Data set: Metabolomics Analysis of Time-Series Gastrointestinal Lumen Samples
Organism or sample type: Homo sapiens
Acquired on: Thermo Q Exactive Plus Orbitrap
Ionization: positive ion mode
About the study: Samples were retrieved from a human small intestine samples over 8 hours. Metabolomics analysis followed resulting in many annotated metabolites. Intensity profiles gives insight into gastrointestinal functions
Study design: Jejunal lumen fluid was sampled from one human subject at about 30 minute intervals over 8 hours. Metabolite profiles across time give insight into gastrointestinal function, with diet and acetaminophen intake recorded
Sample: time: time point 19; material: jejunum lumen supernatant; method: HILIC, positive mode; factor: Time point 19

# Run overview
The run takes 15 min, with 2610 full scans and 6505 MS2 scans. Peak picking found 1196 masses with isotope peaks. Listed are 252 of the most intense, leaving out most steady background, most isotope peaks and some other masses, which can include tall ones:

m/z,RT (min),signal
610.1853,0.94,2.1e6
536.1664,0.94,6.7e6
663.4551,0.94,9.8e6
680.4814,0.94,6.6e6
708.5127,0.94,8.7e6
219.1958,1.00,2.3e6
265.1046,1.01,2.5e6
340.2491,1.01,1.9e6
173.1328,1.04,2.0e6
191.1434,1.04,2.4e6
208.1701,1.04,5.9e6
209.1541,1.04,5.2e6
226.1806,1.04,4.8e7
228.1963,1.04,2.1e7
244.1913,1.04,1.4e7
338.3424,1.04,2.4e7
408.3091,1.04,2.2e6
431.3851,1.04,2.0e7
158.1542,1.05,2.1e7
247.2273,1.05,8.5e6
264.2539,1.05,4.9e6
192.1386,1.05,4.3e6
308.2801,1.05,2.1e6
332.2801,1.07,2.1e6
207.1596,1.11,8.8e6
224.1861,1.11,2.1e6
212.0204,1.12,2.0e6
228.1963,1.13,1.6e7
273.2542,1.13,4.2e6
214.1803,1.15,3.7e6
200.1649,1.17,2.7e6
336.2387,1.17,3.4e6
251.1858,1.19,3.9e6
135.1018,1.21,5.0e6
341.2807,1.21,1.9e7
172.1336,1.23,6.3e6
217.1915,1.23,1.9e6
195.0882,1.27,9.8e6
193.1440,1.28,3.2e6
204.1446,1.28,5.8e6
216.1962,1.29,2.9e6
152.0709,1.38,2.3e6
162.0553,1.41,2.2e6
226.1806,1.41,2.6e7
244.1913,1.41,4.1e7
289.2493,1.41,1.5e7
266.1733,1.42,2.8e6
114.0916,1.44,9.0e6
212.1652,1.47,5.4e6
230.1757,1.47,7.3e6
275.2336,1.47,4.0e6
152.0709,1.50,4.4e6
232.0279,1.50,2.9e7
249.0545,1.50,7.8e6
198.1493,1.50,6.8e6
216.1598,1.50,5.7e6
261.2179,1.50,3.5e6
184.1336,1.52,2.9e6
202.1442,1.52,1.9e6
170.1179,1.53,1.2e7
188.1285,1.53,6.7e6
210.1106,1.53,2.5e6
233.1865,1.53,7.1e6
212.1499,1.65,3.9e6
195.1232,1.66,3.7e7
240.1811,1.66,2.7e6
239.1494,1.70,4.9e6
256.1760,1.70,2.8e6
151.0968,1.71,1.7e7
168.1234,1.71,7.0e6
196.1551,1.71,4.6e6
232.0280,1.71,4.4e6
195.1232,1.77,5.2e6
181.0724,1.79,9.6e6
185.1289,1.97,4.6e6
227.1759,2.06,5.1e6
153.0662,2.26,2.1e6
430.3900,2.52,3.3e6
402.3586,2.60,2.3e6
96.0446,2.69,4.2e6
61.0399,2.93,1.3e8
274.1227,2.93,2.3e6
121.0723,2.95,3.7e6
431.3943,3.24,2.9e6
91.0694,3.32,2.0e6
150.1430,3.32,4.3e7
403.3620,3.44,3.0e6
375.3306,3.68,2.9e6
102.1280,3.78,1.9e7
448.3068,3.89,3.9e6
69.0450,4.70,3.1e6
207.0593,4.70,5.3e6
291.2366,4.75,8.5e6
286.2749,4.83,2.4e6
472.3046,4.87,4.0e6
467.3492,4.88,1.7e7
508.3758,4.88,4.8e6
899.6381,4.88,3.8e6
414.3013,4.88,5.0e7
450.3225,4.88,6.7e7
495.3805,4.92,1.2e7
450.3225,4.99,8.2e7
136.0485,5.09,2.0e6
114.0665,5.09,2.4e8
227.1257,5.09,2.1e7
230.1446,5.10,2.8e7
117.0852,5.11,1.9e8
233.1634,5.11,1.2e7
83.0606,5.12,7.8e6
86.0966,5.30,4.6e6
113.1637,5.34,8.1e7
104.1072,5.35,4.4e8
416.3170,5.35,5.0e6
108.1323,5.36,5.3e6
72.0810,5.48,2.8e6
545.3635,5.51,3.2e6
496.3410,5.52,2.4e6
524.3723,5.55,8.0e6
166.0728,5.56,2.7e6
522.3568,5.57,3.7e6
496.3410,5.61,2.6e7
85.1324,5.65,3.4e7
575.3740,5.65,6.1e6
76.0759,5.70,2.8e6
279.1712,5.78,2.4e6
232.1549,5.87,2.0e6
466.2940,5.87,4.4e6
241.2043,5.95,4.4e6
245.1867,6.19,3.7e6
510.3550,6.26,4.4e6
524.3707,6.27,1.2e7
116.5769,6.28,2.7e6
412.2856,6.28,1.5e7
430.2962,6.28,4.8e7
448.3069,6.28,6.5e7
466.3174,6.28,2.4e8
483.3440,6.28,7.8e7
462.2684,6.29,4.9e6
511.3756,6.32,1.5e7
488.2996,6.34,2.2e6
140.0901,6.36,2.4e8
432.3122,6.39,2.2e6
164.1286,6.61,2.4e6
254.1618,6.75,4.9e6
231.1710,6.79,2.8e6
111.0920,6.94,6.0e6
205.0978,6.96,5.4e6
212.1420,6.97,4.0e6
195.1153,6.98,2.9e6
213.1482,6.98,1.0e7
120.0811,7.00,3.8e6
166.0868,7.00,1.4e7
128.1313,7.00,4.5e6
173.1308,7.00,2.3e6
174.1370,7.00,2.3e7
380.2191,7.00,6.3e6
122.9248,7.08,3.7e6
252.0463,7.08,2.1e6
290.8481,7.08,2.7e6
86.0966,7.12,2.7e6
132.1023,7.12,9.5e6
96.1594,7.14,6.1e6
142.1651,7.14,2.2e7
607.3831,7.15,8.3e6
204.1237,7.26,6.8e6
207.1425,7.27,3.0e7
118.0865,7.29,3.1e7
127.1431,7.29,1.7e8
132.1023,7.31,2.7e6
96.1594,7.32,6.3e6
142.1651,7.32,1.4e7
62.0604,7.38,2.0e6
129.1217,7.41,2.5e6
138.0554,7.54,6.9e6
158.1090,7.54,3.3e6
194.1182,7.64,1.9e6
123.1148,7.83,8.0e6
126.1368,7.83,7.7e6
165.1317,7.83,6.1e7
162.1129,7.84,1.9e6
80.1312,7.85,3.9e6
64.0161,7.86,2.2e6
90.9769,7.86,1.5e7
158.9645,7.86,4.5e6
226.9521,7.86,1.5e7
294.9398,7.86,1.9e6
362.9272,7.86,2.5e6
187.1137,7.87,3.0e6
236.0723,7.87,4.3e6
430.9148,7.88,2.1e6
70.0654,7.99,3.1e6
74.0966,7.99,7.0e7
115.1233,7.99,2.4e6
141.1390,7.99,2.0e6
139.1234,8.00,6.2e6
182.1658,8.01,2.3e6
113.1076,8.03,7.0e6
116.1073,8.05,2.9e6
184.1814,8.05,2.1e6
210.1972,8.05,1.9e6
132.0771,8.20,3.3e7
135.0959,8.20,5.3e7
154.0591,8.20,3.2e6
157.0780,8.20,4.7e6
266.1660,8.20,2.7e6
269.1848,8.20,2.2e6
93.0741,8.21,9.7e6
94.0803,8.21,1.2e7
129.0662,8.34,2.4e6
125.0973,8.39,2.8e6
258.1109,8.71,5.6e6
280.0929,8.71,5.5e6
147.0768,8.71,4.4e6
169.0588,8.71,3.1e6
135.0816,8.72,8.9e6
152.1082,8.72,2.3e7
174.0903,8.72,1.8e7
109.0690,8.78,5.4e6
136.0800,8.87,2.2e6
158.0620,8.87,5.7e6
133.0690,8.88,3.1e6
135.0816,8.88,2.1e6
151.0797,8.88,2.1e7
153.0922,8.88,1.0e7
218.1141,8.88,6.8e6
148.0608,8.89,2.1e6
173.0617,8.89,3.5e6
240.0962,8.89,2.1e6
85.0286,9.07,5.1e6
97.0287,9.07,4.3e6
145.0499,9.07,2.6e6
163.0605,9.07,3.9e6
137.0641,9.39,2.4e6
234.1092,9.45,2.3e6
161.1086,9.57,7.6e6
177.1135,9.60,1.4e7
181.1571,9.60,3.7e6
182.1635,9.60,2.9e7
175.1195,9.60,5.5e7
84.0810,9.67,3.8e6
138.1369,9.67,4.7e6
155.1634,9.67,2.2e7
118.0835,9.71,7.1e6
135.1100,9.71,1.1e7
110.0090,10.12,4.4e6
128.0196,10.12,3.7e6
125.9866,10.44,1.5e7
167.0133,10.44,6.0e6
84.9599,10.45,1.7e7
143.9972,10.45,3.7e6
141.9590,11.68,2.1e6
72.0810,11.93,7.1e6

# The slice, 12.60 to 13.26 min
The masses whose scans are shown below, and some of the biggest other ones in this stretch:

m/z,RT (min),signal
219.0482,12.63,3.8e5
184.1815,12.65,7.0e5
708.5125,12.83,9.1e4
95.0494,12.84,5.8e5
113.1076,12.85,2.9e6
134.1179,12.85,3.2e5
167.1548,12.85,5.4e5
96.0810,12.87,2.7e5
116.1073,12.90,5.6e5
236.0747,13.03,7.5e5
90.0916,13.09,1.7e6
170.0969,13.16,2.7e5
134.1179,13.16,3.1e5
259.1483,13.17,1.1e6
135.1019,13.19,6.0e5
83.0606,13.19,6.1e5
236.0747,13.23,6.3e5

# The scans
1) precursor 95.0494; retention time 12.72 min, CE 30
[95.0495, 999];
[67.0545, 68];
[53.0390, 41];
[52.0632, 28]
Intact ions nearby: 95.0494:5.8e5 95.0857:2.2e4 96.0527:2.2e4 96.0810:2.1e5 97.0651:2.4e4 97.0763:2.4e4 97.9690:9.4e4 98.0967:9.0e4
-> The ion is C6H7O+.
Chance of each structure for C6H6O [M+H]+:
- Phenol, Oc1ccccc1 0.13
- bicyclo[2.2.0]hex-5-en-2-one, O=C1CC2C=CC12 0.11
- something else 0.76

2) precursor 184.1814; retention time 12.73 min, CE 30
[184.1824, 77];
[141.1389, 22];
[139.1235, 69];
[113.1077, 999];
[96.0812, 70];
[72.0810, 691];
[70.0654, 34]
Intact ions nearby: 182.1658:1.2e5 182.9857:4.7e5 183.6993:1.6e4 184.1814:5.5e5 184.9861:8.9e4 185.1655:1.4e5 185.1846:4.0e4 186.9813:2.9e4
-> The ion is C10H22N3+.

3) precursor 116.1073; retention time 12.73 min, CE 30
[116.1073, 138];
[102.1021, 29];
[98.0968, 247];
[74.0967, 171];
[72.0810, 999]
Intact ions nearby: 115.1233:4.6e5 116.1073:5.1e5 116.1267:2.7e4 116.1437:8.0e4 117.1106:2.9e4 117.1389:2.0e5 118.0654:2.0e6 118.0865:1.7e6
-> The ion is C6H14NO+.

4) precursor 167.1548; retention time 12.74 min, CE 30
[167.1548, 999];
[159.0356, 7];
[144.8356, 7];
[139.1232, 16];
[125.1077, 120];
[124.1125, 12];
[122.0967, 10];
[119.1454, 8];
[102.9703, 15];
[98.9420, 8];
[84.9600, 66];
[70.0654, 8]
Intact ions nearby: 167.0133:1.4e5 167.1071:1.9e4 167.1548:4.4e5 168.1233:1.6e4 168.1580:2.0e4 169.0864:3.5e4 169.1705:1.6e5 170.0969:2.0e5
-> The ion is C10H19N2+.

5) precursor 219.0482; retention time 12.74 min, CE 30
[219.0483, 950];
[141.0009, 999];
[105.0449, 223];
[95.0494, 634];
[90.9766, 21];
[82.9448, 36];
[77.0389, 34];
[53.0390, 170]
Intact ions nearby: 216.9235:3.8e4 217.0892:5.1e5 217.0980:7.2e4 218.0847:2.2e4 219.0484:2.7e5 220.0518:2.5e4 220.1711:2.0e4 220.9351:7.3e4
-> Ion C12H11O2S+, likely [M+H]+ of C12H10O2S; structure open. Likely class: Benzene and substituted derivatives.
Chance of each structure for C12H10O2S [M+H]+:
- Diphenylsulfone, O=S(=O)(c1ccccc1)c1ccccc1 0.47
- something else 0.53

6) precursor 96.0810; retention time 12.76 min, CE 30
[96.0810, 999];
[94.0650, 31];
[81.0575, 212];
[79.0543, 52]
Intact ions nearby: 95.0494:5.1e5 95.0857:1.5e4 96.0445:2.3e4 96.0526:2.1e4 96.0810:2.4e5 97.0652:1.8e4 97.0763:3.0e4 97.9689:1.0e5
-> Ion C6H10N+, likely [M+H]+ of C6H9N; structure open.
Chance of each structure for C6H9N [M+H]+:
- 2,5-Dimethyl-1H-pyrrole, Cc1ccc(C)[nH]1 0.47
- 2,4-dimethyl-1H-pyrrole, Cc1c[nH]c(C)c1 0.06
- 2,3-dimethyl-1H-pyrrole, Cc1cc[nH]c1C 0.05
- 3,4-dimethyl-1H-pyrrole, Cc1c[nH]cc1C 0.03
- something else 0.39

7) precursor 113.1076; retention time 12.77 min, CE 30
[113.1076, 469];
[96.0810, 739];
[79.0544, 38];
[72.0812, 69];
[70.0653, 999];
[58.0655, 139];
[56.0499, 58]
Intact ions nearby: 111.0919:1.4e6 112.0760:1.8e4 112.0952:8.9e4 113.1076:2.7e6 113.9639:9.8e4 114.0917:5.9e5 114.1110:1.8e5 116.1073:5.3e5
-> The ion is C6H13N2+.

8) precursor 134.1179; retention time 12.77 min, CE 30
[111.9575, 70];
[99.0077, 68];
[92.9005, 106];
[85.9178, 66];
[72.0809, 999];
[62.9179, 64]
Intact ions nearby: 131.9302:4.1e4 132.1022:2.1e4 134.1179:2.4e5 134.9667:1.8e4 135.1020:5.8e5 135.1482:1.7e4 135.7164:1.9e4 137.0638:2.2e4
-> Ion C6H16NO2+, likely [M+H]+ of C6H15NO2; structure open.

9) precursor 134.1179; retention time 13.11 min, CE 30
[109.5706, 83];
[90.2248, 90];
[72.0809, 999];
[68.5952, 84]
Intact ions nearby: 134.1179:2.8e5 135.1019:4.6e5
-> Ion C6H16NO2+, likely [M+H]+ of C6H15NO2; structure open. A better scan would help confirm this.
Chance of each structure for C6H15NO2 [M+H]+:
- 2-(2-(Dimethylamino)ethoxy)ethanol, CN(C)CCOCCO 0.07
- 2-[2-(ethylamino)ethoxy]ethanol, CCNCCOCCO 0.07
- something else 0.86

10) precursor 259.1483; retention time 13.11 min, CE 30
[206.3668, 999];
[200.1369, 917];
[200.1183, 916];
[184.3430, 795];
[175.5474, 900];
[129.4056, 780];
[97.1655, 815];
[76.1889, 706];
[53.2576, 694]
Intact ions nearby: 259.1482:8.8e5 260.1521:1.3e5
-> Likely inorganic or metal-containing ion. A better scan would help confirm this.

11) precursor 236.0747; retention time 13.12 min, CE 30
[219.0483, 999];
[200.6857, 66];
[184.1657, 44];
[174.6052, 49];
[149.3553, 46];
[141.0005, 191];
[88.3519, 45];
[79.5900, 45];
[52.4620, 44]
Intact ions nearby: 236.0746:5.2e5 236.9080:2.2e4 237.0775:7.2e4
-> Losses from the precursor: NH3 to 219.0483. The ion is C12H14NO2S+.

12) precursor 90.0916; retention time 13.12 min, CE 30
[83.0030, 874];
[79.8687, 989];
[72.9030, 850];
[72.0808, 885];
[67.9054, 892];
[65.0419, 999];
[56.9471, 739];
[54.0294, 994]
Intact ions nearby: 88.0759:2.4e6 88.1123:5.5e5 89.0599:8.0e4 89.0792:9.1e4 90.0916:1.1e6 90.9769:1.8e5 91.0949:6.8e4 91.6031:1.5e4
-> Losses from the precursor: H2O to 72.0808. Ion C4H12NO+, likely [M+H]+ of C4H11NO; structure open. Much of the strong signal is not assigned to this ion.

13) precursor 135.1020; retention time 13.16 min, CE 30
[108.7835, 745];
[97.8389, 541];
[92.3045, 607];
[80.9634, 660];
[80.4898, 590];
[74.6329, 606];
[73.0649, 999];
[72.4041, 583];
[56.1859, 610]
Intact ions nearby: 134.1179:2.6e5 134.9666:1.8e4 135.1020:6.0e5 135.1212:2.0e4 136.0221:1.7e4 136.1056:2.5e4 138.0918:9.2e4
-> The ion is C6H15O3+. A better scan would help confirm this. Much of the strong signal is not assigned to this ion.

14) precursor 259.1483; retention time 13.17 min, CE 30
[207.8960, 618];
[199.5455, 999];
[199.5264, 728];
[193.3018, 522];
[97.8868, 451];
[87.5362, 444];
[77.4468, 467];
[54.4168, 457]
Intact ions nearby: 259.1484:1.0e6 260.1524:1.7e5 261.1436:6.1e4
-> Likely inorganic or metal-containing ion. A better scan would help confirm this.

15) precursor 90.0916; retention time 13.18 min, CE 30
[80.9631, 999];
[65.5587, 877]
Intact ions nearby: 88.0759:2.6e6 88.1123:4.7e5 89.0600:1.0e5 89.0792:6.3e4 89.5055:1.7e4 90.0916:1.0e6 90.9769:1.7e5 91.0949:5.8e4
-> Tentative composition C4H12NO+. A better scan would help confirm this. Much of the strong signal is not assigned to this ion.

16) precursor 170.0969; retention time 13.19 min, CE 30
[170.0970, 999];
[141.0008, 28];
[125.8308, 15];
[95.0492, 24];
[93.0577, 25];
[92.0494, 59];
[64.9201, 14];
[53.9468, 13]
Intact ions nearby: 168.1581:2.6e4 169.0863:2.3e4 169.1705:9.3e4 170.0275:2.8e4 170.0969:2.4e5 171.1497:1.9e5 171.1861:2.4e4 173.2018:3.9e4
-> Losses from the precursor: C6H6 to 92.0494. The ion is C12H12N+.

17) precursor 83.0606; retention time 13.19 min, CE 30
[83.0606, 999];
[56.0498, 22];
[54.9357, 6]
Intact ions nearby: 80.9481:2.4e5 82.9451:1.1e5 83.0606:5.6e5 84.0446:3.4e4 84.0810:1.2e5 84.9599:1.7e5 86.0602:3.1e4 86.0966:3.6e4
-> Losses from the precursor: HCN to 56.0498. Ion C4H7N2+, likely [M+H]+ of C4H6N2; structure open.
Chance of each structure for C4H6N2 [M+H]+:
- Fomepizole, Cc1cn[nH]c1 0.21
- 1-Methylimidazole, Cn1ccnc1 0.05
- something else 0.74

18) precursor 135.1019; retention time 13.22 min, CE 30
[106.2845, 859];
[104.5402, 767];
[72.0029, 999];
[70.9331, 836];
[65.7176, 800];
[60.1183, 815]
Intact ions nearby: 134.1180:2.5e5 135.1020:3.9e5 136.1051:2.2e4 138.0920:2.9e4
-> The ion is C6H15O3+. A better scan would help confirm this. Much of the strong signal is not assigned to this ion.

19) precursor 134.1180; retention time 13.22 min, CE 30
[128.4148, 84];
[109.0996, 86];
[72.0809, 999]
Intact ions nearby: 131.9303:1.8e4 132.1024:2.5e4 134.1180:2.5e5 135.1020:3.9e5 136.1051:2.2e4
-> Ion C6H16NO2+, likely [M+H]+ of C6H15NO2; structure open. A better scan would help confirm this.
Chance of each structure for C6H15NO2 [M+H]+:
- 2-(2-(Dimethylamino)ethoxy)ethanol, CN(C)CCOCCO 0.07
- 2-[2-(ethylamino)ethoxy]ethanol, CCNCCOCCO 0.07
- something else 0.86

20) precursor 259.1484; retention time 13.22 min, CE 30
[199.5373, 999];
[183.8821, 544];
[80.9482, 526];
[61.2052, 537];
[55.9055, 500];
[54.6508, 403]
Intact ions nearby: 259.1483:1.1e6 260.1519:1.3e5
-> Likely inorganic or metal-containing ion. A better scan would help confirm this.

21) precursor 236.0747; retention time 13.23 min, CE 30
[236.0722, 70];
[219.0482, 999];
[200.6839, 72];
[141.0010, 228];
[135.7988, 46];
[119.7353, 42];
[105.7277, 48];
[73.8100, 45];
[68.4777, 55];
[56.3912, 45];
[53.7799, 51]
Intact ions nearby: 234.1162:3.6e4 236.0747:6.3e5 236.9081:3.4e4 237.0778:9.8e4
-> Losses from the precursor: NH3 to 219.0482. C12H10O2S, seen as [M+NH4]+; assigned to Diphenylsulfone, O=S(=O)(c1ccccc1)c1ccccc1. Likely class: Benzene and substituted derivatives.
Chance of each structure for C12H10O2S [M+NH4]+:
- Diphenylsulfone, O=S(=O)(c1ccccc1)c1ccccc1 0.95
- something else 0.05

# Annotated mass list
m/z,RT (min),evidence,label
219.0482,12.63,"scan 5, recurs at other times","probably C12H10O2S [M+H]+ (perhaps background, or a peak's tail)"
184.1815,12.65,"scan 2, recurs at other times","C10H22N3+ (perhaps background, or a peak's tail)"
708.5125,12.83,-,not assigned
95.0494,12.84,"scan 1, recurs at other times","C6H7O+ (perhaps background, or a peak's tail)"
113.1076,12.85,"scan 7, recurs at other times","C6H13N2+ (perhaps background, or a peak's tail)"
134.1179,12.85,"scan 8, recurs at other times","probably C6H15NO2 [M+H]+ (perhaps background, or a peak's tail)"
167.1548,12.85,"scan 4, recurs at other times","C10H19N2+ (perhaps background, or a peak's tail)"
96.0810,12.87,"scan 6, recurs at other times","probably C6H9N [M+H]+ (perhaps background, or a peak's tail)"
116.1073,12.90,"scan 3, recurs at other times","C6H14NO+ (perhaps background, or a peak's tail)"
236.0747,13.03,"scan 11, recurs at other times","C12H14NO2S+ (perhaps background, or a peak's tail)"
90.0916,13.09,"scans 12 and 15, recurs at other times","probably C4H11NO [M+H]+ (the spectrum may be mixed) (perhaps background, or a peak's tail)"
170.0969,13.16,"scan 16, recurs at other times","probably C12H12N+ (perhaps background, or a peak's tail)"
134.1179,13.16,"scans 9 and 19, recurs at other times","probably C6H15NO2 [M+H]+ (perhaps background, or a peak's tail)"
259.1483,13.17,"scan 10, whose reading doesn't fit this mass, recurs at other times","not assigned (perhaps background, or a peak's tail)"
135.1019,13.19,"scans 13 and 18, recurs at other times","probably C6H15O3+ (the spectrum may be mixed) (perhaps background, or a peak's tail)"
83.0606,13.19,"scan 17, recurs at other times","probably C4H6N2 [M+H]+ (perhaps background, or a peak's tail)"
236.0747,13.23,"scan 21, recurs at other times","Diphenylsulfone, C12H10O2S [M+NH4]+, usually a lab contaminant (perhaps background, or a peak's tail)"